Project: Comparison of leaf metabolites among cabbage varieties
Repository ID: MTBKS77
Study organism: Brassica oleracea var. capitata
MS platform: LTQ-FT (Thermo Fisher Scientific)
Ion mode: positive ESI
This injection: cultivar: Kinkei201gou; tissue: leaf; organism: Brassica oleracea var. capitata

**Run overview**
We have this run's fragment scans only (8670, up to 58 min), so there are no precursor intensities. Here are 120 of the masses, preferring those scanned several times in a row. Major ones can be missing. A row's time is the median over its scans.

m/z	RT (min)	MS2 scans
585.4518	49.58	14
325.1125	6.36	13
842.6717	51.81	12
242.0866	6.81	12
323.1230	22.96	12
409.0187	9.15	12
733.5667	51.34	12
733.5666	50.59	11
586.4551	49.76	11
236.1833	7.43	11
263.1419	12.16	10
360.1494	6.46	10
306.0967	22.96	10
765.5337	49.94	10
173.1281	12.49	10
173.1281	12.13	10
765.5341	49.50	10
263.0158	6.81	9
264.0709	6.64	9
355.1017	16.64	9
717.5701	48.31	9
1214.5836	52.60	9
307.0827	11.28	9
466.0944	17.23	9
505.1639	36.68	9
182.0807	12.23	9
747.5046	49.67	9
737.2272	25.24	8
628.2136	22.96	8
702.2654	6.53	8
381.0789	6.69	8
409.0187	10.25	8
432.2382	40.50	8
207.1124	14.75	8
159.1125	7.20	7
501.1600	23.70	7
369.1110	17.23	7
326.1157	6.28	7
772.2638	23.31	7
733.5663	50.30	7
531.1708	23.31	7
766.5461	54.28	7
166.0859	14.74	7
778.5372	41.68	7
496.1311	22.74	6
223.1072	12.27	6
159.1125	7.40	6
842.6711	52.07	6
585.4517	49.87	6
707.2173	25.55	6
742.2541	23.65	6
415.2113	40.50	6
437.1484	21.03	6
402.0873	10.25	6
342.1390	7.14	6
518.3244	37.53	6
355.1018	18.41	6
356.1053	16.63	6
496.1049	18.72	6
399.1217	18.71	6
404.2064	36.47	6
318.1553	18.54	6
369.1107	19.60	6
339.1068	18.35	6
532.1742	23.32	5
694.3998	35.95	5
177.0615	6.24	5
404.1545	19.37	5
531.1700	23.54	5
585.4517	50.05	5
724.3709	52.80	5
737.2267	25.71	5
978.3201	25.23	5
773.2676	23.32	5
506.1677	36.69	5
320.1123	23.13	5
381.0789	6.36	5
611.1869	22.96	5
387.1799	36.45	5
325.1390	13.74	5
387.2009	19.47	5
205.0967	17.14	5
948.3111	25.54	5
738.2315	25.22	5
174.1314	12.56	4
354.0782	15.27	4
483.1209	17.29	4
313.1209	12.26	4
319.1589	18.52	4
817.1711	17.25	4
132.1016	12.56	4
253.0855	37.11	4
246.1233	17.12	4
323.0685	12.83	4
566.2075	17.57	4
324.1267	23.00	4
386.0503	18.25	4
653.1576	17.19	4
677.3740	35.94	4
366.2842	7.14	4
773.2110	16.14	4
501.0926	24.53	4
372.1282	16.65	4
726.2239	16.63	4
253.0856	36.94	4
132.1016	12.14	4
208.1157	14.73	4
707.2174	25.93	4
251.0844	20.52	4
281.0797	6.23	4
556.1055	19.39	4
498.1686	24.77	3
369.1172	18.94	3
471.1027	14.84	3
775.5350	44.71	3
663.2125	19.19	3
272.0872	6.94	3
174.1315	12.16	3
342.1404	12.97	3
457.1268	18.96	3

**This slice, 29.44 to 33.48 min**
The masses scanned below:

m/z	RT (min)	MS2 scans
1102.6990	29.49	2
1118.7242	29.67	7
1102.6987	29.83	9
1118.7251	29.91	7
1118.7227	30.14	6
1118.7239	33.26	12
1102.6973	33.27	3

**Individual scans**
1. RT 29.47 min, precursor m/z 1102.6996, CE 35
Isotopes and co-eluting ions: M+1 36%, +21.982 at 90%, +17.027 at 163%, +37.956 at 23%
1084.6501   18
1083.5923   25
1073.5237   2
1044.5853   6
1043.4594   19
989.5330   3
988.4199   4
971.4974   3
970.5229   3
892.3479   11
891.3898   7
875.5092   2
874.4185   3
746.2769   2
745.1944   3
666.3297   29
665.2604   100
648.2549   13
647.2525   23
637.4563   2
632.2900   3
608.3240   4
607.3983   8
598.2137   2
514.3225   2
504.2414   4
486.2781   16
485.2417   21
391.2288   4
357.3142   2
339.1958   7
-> [M+H]+ of C60H92N8O11; a weak lead is Aureobasidin A, CCC(C)C1NC(=O)C2CCCN2C(=O)C(Cc2ccccc2)N(C)C(=O)C(Cc2ccccc2)NC(=O)C(C(C)C)N(C)C(=O)C(C(C)CC)OC(=O)C(C(C)(C)O)N(C)C(=O)C(CC(C)C)NC(=O)C(C(C)C)N(C)C1=O or something close to it. The selected precursor is its M+1 isotope peak.

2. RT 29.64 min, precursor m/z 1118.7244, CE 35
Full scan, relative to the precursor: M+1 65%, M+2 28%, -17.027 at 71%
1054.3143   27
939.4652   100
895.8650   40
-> Tentative composition C60H96N9O11+. This ion alone may not settle the call. Much of the strong signal is not assigned to this ion.

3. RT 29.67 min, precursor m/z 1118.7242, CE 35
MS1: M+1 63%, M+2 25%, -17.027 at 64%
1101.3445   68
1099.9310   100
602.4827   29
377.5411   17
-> Tentative composition C60H96N9O11+. This ion alone may not settle the call. Much of the strong signal is not assigned to this ion.

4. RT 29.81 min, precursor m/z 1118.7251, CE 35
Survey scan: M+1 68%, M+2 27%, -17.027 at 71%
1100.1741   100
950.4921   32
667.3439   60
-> Tentative composition C60H96N9O11+. This ion alone may not settle the call. Much of the strong signal is not assigned to this ion.

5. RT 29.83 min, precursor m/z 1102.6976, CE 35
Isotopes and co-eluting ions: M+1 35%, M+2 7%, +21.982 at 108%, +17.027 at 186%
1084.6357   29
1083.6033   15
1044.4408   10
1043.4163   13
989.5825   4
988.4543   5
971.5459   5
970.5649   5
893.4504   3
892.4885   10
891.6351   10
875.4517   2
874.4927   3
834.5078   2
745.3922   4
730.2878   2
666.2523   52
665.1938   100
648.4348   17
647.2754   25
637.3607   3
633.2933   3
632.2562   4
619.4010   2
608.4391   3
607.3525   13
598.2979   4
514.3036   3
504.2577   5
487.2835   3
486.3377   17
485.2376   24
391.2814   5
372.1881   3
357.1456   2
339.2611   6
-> [M+H]+ of C60H92N8O11; a weak lead is Aureobasidin A, CCC(C)C1NC(=O)C2CCCN2C(=O)C(Cc2ccccc2)N(C)C(=O)C(Cc2ccccc2)NC(=O)C(C(C)C)N(C)C(=O)C(C(C)CC)OC(=O)C(C(C)(C)O)N(C)C(=O)C(CC(C)C)NC(=O)C(C(C)C)N(C)C1=O or something close to it. The selected precursor is its M+1 isotope peak.

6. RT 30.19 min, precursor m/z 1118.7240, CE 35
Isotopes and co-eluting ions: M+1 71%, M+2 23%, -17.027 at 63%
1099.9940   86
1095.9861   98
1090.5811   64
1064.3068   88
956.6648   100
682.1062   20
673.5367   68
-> Precursor loses C6H10O5 to 956.6648. Tentative composition C60H96N9O11+. This ion alone may not settle the call. Much of the strong signal is not assigned to this ion.

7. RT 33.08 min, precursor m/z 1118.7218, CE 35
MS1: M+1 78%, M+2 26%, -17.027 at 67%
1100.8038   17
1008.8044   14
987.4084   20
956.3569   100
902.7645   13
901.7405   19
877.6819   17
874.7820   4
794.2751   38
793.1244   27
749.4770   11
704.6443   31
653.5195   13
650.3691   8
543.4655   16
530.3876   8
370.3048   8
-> Tentative composition C60H96N9O11+. This ion alone may not settle the call. Much of the strong signal is not assigned to this ion.

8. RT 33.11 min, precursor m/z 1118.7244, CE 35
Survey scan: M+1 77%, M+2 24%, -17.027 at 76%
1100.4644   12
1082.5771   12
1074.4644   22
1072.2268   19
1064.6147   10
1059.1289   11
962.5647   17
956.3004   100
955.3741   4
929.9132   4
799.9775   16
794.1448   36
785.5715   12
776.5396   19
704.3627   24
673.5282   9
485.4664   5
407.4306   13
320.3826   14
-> Tentative composition C60H96N9O11+. This ion alone may not settle the call. Much of the strong signal is not assigned to this ion.

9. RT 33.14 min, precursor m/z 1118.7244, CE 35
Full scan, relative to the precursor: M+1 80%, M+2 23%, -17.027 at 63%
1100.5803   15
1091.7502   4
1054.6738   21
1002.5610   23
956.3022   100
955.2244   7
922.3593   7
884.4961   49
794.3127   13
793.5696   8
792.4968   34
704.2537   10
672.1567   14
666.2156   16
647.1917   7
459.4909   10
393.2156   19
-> Tentative composition C60H96N9O11+. This ion alone may not settle the call. Much of the strong signal is not assigned to this ion.

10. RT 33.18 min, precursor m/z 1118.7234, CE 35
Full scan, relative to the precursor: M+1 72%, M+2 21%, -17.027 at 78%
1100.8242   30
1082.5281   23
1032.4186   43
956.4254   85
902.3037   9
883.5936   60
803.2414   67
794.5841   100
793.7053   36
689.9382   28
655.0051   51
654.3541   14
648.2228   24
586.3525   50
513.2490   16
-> Tentative composition C60H96N9O11+. This ion alone may not settle the call. Much of the strong signal is not assigned to this ion.

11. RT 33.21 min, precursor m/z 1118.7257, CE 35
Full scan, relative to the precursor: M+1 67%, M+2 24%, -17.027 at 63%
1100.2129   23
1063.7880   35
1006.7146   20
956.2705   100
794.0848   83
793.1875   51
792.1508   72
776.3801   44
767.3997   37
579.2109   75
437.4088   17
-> Tentative composition C60H96N9O11+. This ion alone may not settle the call. Much of the strong signal is not assigned to this ion.

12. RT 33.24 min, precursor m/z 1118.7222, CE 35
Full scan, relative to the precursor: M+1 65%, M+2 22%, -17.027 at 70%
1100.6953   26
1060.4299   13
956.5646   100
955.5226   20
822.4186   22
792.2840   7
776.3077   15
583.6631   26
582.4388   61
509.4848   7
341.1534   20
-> Tentative composition C60H96N9O11+. This ion alone may not settle the call.

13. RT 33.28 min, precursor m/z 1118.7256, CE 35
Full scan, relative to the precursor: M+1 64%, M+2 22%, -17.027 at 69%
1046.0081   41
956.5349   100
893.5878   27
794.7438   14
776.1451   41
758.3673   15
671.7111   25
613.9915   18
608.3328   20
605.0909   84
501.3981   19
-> Tentative composition C60H96N9O11+. This ion alone may not settle the call. Much of the strong signal is not assigned to this ion.

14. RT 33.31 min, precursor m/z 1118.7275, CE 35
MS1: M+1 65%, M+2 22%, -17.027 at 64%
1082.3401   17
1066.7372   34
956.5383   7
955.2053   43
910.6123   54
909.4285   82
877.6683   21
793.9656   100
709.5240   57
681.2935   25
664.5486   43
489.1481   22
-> Tentative composition C60H96N9O11+. This ion alone may not settle the call.

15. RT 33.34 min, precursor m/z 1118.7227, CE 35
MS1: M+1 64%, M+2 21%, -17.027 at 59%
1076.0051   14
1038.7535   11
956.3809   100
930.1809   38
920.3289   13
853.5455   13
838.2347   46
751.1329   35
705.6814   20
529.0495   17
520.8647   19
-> Tentative composition C60H96N9O11+. This ion alone may not settle the call. Much of the strong signal is not assigned to this ion.

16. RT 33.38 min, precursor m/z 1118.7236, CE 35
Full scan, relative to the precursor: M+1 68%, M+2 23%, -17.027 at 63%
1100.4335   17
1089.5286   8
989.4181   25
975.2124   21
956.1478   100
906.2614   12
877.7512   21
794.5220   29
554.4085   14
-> Tentative composition C60H96N9O11+. This ion alone may not settle the call. Much of the strong signal is not assigned to this ion.

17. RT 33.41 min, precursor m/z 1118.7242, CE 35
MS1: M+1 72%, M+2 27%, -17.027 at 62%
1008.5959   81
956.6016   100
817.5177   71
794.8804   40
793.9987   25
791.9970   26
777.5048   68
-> Tentative composition C60H96N9O11+. This ion alone may not settle the call.

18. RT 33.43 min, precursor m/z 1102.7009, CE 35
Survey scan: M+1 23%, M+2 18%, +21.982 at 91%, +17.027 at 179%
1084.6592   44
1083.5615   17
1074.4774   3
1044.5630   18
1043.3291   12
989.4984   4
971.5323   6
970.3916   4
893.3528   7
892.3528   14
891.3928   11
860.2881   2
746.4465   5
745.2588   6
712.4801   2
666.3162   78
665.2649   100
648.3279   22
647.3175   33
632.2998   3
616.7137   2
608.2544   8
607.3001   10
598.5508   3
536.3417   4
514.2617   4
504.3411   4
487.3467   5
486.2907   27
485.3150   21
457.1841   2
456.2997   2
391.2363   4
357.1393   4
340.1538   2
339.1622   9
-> [M+H]+ of C60H92N8O11; a weak lead is Aureobasidin A, CCC(C)C1NC(=O)C2CCCN2C(=O)C(Cc2ccccc2)N(C)C(=O)C(Cc2ccccc2)NC(=O)C(C(C)C)N(C)C(=O)C(C(C)CC)OC(=O)C(C(C)(C)O)N(C)C(=O)C(CC(C)C)NC(=O)C(C(C)C)N(C)C1=O or something close to it. The selected precursor is its M+1 isotope peak.

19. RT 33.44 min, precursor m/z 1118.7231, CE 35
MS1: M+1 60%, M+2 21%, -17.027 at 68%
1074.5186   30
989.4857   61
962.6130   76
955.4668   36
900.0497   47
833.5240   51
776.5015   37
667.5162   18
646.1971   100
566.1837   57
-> Tentative composition C60H96N9O11+. This ion alone may not settle the call. Much of the strong signal is not assigned to this ion.

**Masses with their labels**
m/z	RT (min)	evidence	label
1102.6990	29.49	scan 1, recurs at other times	perhaps an isotope peak of C60H93N8O11+ (perhaps background, or a peak's tail)
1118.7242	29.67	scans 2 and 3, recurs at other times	tentatively C60H96N9O11+ (the spectrum may be mixed) (perhaps background, or a peak's tail)
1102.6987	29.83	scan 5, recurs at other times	perhaps an isotope peak of C60H93N8O11+ (perhaps background, or a peak's tail)
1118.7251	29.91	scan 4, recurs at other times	tentatively C60H96N9O11+ (the spectrum may be mixed) (perhaps background, or a peak's tail)
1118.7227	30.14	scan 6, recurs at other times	tentatively C60H96N9O11+ (the spectrum may be mixed) (perhaps background, or a peak's tail)
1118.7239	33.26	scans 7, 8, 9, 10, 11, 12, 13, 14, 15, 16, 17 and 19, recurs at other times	tentatively C60H96N9O11+ (the spectrum may be mixed) (perhaps background, or a peak's tail)
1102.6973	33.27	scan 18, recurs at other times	perhaps an isotope peak of C60H93N8O11+ (perhaps background, or a peak's tail)